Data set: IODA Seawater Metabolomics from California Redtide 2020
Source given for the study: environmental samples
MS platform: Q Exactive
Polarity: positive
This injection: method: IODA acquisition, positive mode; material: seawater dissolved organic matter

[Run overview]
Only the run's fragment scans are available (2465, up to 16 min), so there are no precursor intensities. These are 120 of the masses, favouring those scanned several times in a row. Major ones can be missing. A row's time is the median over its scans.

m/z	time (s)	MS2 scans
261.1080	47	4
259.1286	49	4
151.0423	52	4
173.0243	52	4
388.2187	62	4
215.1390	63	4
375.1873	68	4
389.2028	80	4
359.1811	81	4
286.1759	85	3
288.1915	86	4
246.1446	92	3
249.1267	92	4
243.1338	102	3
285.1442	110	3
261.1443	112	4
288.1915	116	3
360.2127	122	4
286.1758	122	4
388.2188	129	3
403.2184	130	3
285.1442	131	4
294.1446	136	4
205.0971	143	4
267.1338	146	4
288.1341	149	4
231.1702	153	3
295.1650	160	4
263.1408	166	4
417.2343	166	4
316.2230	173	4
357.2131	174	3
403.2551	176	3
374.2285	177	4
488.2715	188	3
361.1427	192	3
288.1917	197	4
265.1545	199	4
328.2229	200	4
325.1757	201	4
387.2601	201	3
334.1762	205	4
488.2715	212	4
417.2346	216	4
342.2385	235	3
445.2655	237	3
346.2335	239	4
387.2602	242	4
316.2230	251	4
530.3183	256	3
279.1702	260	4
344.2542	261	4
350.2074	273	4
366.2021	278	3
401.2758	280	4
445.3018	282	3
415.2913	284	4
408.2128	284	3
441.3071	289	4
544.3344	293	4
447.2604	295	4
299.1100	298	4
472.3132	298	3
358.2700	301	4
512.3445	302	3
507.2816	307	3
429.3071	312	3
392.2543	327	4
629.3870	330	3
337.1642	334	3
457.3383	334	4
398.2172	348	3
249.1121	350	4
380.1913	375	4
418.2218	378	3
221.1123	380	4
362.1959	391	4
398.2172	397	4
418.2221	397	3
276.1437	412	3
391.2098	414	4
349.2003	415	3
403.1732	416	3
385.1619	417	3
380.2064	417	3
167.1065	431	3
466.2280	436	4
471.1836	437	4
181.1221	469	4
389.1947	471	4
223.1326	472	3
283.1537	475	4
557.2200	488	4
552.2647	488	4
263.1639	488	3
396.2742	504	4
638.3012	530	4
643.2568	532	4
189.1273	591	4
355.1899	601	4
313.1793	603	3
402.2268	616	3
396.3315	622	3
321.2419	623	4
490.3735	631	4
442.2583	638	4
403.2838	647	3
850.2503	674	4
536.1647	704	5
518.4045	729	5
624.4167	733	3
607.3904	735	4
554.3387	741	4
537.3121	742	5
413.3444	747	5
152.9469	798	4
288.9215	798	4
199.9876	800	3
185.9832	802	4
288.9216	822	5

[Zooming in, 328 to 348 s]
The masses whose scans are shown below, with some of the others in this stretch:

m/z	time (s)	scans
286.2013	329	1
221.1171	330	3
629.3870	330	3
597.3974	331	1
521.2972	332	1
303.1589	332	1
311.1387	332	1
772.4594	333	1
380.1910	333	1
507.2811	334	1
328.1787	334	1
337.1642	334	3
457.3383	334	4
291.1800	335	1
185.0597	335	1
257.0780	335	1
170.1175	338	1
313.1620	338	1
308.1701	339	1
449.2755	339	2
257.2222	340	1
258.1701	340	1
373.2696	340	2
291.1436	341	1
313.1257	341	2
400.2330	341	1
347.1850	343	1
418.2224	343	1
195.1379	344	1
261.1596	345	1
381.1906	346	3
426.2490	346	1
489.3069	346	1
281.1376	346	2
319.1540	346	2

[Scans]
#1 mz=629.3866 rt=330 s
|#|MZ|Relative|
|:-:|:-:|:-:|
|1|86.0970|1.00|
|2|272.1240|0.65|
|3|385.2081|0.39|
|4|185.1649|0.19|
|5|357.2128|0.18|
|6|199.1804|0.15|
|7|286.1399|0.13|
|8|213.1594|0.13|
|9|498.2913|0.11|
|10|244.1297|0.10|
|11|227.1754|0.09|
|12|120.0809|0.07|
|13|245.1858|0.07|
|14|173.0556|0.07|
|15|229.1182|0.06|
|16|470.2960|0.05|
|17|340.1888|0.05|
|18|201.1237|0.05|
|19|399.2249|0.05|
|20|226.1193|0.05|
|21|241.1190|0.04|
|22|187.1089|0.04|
Peaks explained: 385.2081 C17H29N4O6+, 272.1240 C11H18N3O5+, 185.1649 C10H21N2O+, 86.0970 C5H12N+. Ion C29H53N6O9+, likely [M+H]+ of C29H52N6O9; structure open. Estimated probability 0.99. Class: Carboxylic acids and derivatives.

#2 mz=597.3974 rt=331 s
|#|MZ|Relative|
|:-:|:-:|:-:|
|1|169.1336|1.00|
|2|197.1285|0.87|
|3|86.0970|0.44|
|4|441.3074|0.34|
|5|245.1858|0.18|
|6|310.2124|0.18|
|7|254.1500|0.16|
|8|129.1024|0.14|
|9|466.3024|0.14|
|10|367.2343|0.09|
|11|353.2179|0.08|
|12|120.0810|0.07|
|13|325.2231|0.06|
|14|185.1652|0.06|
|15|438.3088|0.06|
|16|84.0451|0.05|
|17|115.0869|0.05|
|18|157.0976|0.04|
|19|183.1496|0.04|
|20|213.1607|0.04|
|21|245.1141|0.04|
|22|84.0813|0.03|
Peaks explained: 441.3074 C22H41N4O5+, 310.2124 C16H28N3O3+, 245.1858 C12H25N2O3+, 197.1285 C10H17N2O2+, 169.1336 C9H17N2O+, 86.0970 C5H12N+. Ion C29H53N6O7+, likely [M+H]+ of C29H52N6O7; structure open. Estimated probability 0.96.

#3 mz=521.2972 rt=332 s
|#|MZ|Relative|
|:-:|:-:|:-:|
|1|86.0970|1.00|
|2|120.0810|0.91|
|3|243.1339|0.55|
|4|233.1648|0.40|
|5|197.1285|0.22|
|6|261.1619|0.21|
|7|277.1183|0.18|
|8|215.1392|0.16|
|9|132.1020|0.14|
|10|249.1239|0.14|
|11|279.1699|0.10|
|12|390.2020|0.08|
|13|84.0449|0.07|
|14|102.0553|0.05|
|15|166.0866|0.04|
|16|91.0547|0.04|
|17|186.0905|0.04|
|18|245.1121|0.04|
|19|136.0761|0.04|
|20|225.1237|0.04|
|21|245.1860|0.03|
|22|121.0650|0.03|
Ion C26H41N4O7+, likely [M+H]+ of C26H40N4O7; structure open. Estimated probability 0.98.

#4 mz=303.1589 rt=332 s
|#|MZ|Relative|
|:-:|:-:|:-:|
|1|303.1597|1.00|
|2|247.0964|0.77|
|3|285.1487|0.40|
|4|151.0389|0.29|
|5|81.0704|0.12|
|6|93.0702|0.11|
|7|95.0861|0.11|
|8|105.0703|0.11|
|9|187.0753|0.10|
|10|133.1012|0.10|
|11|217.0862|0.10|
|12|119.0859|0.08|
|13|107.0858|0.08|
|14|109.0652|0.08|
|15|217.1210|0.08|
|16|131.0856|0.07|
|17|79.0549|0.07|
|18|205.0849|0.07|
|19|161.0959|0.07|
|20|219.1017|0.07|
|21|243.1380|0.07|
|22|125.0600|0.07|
Fragments: 285.1487 C18H21O3+, 247.0964 C14H15O4+, 151.0389 C8H7O3+, 95.0861 C7H11+, 93.0702 C7H9+, 81.0704 C6H9+. Composition C18H23O4+; not identified further. Estimated probability 0.99.

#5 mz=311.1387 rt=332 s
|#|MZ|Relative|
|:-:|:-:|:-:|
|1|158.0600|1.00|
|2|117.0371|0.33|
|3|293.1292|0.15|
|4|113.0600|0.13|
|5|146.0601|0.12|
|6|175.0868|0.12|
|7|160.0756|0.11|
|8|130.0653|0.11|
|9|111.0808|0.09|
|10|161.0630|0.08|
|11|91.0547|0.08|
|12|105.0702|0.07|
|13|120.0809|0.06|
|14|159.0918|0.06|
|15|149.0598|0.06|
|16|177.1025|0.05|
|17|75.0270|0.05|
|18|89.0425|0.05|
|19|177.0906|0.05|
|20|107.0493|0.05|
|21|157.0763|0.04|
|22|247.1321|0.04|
Peaks explained: 293.1292 C18H17N2O2+, 158.0600 C10H8NO+, 113.0600 C6H9O2+. Ion C18H19N2O3+, likely [M+H]+ of C18H18N2O3; structure open. Estimated probability 0.90.
Chance of each structure for C18H18N2O3 [M+H]+: 0.14 O=C(Cc1ccccc1)NCCC1(O)C(=O)Nc2ccccc21 (in silico); 0.86 none of these

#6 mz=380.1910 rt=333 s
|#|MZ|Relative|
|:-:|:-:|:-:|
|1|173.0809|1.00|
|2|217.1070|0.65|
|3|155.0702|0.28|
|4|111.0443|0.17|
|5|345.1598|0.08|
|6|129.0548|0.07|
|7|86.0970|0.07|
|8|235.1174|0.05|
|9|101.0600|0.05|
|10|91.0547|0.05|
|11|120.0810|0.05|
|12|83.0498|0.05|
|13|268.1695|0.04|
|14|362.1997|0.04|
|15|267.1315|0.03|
Assigned product ions: 217.1070 C10H17O5+, 173.0809 C8H13O4+, 155.0702 C8H11O3+. [M+NH4]+ of C16H26O9, probably O=C(O)CCCCC(=O)OCCOCCOC(=O)CCCCC(=O)O. Estimated probability 0.76. Class: Carboxylic acids and derivatives.
Chance of each structure for C16H26O9 [M+NH4]+: 0.76 O=C(O)CCCCC(=O)OCCOCCOC(=O)CCCCC(=O)O; 0.24 none of these

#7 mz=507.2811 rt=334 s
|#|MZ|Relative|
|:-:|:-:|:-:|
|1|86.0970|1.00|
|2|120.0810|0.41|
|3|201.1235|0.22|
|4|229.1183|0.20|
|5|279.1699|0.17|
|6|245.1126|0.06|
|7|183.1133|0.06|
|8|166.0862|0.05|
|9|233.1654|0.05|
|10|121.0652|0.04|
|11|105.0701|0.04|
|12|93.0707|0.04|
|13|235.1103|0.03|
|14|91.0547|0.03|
Assigned ions: 229.1183 C10H17N2O4+, 201.1235 C9H17N2O3+, 120.0810 C8H10N+, 86.0970 C5H12N+. Ion C25H39N4O7+, likely [M+H]+ of C25H38N4O7; structure open. Estimated probability 0.95.

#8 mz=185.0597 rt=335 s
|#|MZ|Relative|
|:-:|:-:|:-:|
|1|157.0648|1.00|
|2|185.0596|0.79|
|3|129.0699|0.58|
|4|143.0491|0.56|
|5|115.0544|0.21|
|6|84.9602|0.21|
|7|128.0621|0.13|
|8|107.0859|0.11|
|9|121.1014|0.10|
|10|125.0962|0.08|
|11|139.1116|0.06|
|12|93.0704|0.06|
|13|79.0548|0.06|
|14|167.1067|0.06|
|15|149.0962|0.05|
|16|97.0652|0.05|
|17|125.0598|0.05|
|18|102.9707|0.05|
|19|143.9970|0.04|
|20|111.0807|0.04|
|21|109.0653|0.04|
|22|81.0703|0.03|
Peaks explained: 157.0648 C11H9O+, 143.0491 C10H7O+, 129.0699 C10H9+. Composition C12H9O2+; not identified further. Estimated probability 1.00.

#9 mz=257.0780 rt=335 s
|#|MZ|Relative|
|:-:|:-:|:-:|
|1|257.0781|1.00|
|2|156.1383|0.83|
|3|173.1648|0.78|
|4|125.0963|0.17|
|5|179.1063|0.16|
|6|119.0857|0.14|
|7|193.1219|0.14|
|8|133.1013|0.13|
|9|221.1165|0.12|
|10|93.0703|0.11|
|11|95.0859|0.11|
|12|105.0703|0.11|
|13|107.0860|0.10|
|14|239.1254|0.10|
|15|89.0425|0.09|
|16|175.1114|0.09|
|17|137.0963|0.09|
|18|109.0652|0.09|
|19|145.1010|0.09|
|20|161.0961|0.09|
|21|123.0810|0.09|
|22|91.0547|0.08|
By mass alone: 119.0857 C9H11+, 107.0860 C8H11+, 105.0703 C8H9+, 95.0859 C7H11+, 93.0703 C7H9+.

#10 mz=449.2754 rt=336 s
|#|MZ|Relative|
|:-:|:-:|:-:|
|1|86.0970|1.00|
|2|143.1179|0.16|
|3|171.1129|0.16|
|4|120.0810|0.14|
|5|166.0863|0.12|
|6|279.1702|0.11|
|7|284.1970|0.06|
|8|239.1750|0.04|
Peaks explained: 171.1129 C8H15N2O2+, 143.1179 C7H15N2O+, 120.0810 C8H10N+, 86.0970 C5H12N+. Ion C23H37N4O5+, likely [M+H]+ of C23H36N4O5; structure open. Estimated probability 0.98. Class: Polypeptides.

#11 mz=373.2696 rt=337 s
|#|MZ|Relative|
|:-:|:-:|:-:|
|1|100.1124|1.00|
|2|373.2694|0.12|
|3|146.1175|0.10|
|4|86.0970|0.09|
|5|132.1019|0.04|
Fragment formulas: 146.1175 C7H16NO2+, 100.1124 C6H14N+, 86.0970 C5H12N+. Ion C19H37N2O5+, likely [M+H]+ of C19H36N2O5; structure open. Estimated probability 0.94.

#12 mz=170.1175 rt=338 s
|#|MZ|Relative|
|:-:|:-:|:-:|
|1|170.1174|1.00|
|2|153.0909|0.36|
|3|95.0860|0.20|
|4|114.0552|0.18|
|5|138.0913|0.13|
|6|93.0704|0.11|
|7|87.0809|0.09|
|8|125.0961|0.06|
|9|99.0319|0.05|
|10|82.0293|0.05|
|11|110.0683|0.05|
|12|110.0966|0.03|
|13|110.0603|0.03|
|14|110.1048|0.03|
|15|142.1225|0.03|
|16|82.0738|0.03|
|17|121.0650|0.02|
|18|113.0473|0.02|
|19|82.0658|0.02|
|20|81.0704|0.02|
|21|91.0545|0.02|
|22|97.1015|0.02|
Assigned product ions: 153.0909 C9H13O2+, 95.0860 C7H11+. Ion C9H16NO2+, likely [M+H]+ of C9H15NO2; structure open. Estimated probability 0.80.

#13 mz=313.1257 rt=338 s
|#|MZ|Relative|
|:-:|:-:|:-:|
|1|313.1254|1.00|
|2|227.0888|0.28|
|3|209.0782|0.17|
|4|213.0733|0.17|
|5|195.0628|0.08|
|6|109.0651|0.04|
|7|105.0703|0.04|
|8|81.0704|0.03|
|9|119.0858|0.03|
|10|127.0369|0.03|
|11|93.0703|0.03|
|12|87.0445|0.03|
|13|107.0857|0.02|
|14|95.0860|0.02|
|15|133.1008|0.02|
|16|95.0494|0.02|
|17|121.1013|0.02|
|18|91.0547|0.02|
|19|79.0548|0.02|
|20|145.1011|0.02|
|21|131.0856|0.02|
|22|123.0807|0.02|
Assigned ions: 227.0888 C9H16NaO5+, 213.0733 C8H14NaO5+, 209.0782 C9H14NaO4+. Ion C13H22NaO7+, likely [M+Na]+ of C13H22O7; structure open. Estimated probability 0.99.

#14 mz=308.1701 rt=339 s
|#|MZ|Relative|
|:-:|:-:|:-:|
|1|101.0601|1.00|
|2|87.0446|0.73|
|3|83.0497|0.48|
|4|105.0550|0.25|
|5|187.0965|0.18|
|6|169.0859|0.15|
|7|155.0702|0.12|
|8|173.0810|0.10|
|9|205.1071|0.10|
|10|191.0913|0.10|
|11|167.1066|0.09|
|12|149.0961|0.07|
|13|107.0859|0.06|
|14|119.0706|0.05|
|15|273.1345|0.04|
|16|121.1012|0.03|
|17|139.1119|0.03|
Comes out with scan 13, and together they fit one molecule, C13H22O7, as [M+Na]+ there and [M+NH4]+ here. The ion is then C13H26NO7+.
Chance of each structure for C13H22O7 [M+NH4]+: 0.13 COC(=O)CC(C)OC(=O)CC(C)OC(=O)CC(C)O; 0.04 3-[3-(4-hydroxybutanoyloxy)pentanoyloxy]butanoic acid, CCC(CC(=O)OC(C)CC(=O)O)OC(=O)CCCO; 0.83 none of these

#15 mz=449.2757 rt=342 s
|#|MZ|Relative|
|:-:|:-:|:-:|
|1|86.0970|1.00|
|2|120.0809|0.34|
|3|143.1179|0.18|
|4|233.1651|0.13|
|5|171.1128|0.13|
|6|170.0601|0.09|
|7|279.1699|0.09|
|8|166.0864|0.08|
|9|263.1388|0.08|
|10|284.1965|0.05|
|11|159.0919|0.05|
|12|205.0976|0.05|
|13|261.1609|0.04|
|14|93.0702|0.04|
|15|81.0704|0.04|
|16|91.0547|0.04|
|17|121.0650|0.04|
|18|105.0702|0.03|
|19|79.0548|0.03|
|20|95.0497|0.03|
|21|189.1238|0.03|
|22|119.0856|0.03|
Assigned ions: 233.1651 C14H21N2O+, 171.1128 C8H15N2O2+, 170.0601 C11H8NO+, 143.1179 C7H15N2O+, 120.0809 C8H10N+, 86.0970 C5H12N+. Ion C23H37N4O5+, likely [M+H]+ of C23H36N4O5; structure open. Estimated probability 0.93. Class: Polypeptides.

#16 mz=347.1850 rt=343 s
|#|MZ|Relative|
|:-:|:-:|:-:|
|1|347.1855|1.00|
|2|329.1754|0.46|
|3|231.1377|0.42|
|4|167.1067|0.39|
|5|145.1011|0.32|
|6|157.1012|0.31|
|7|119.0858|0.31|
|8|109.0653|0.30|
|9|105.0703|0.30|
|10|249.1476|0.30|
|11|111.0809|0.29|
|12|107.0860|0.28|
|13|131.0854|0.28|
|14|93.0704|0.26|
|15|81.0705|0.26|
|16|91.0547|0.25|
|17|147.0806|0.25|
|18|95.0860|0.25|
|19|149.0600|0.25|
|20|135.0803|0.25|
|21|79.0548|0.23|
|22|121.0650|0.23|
Fragments: 329.1754 C20H25O4+, 231.1377 C15H19O2+, 167.1067 C10H15O2+, 157.1012 C12H13+, 119.0858 C9H11+, 109.0653 C7H9O+. Composition C20H27O5+; not identified further. Estimated probability 0.99.

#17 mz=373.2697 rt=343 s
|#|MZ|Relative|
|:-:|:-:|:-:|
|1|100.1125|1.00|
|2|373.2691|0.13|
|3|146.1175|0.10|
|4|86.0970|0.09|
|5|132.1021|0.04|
Ion C19H37N2O5+, likely [M+H]+ of C19H36N2O5; structure open. Estimated probability 0.93.

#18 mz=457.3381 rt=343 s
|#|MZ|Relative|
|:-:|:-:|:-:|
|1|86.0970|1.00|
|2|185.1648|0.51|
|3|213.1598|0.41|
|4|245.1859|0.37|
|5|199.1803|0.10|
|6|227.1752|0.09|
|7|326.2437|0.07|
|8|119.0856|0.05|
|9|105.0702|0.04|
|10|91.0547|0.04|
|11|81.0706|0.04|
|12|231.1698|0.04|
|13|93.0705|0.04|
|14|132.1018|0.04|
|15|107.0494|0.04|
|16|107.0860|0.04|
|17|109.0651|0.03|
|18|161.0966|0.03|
Peaks explained: 245.1859 C12H25N2O3+, 227.1752 C12H23N2O2+, 213.1598 C11H21N2O2+, 199.1803 C11H23N2O+, 185.1648 C10H21N2O+, 86.0970 C5H12N+. Ion C23H45N4O5+, likely [M+H]+ of C23H44N4O5; structure open. Estimated probability 0.95.

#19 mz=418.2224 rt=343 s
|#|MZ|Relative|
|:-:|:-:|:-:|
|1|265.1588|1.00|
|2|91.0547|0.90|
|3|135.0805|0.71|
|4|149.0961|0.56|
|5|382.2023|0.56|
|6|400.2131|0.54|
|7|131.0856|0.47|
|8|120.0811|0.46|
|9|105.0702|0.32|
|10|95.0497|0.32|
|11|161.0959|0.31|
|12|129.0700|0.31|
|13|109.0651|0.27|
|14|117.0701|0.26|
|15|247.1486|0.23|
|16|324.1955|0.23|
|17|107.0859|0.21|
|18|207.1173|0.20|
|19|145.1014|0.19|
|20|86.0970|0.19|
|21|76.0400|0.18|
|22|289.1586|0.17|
Peaks explained: 400.2131 C23H30NO5+, 382.2023 C23H28NO4+, 265.1588 C19H21O+, 149.0961 C10H13O+, 135.0805 C9H11O+, 91.0547 C7H7+. Composition C23H32NO6+; not identified further. Estimated probability 0.99.

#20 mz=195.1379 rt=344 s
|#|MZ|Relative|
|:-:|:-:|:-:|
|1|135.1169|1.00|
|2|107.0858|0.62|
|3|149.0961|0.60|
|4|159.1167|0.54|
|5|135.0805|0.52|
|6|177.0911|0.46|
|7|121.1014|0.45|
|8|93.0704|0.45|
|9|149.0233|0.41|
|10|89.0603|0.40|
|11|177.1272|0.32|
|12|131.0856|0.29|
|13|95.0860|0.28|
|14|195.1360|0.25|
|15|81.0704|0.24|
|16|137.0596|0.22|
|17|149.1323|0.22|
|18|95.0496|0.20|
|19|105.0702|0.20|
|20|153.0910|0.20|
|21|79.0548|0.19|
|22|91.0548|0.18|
Peaks explained: 159.1167 C12H15+, 149.0961 C10H13O+, 135.1169 C10H15+, 107.0858 C8H11+. Ion C12H19O2+, likely [M+H]+ of C12H18O2; structure open. Estimated probability 0.78.
Chance of each structure for C12H18O2 [M+H]+: 0.12 Myrtenyl acetate, CC(=O)OCC1=CCC2CC1C2(C)C; 0.88 none of these

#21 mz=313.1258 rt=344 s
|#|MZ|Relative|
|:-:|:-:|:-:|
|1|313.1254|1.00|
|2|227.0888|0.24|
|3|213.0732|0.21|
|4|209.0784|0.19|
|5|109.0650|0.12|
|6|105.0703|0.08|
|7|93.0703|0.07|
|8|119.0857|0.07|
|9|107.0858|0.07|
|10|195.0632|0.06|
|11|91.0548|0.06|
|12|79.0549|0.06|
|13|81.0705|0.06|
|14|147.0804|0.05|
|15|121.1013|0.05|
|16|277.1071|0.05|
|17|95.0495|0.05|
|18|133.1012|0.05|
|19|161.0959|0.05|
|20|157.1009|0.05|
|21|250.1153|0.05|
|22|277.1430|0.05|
Assigned ions: 227.0888 C9H16NaO5+, 213.0732 C8H14NaO5+, 209.0784 C9H14NaO4+, 109.0650 C7H9O+. Ion C13H22NaO7+, likely [M+Na]+ of C13H22O7; structure open. Estimated probability 0.98.

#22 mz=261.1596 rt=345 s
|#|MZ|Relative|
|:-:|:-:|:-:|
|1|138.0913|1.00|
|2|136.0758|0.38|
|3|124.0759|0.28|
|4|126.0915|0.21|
Composition C15H21N2O2+; not identified further. Estimated probability 1.00.

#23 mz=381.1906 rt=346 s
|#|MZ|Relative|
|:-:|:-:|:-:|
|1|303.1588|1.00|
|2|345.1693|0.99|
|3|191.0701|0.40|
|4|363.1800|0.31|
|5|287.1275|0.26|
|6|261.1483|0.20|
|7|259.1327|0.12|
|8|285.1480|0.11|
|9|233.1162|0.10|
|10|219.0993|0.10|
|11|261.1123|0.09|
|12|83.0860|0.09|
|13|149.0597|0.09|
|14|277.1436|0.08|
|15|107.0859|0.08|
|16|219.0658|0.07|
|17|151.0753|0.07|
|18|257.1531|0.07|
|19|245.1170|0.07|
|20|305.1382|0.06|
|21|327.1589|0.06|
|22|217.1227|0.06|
Ion C20H29O7+, likely [M+H]+ of C20H28O7; structure open. Estimated probability 0.98.

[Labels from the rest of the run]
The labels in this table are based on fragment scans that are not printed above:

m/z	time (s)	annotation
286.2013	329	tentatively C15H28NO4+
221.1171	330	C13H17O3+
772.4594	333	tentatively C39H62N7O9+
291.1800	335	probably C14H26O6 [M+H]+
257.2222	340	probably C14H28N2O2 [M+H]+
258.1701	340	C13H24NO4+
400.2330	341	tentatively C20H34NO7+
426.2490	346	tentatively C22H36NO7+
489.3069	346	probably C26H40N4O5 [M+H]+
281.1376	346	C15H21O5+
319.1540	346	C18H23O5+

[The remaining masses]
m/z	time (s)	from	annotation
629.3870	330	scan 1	probably C29H52N6O9 [M+H]+
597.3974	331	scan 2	probably C29H52N6O7 [M+H]+
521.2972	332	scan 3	probably C26H40N4O7 [M+H]+
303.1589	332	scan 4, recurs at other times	C18H23O4+ (perhaps background, or a peak's tail)
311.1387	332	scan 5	probably C18H18N2O3 [M+H]+
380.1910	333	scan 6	likely O=C(O)CCCCC(=O)OCCOCCOC(=O)CCCCC(=O)O, C16H26O9 [M+NH4]+, usually a lab contaminant
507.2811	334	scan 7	probably C25H38N4O7 [M+H]+
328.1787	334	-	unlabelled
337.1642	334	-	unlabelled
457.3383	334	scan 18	probably C23H44N4O5 [M+H]+
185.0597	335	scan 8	C12H9O2+
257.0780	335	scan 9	unlabelled
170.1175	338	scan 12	probably C9H15NO2 [M+H]+
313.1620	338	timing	probably [M+Na]+ of the molecule that gives 291.1800 (C14H26O6)
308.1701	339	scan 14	probably C13H22O7 [M+NH4]+
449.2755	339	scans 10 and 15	probably C23H36N4O5 [M+H]+
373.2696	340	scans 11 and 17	probably C19H36N2O5 [M+H]+
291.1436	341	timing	probably [M+H]+ of the molecule that gives 308.1701 (C13H22O7)
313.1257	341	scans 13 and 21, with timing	probably [M+Na]+ of the molecule that gives 308.1701 (C13H22O7)
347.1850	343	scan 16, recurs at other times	C20H27O5+ (perhaps background, or a peak's tail)
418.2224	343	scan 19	C23H32NO6+
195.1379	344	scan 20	probably C12H18O2 [M+H]+
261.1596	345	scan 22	C15H21N2O2+
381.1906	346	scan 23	probably C20H28O7 [M+H]+

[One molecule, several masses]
- At 335 s, 2 masses probably come from one molecule, C14H26O6: 291.1800 [M+H]+ and 313.1620 [M+Na]+.
- At 339 s, 3 masses probably come from one molecule, C13H22O7: 308.1701 [M+NH4]+, 291.1436 [M+H]+ and 313.1257 [M+Na]+.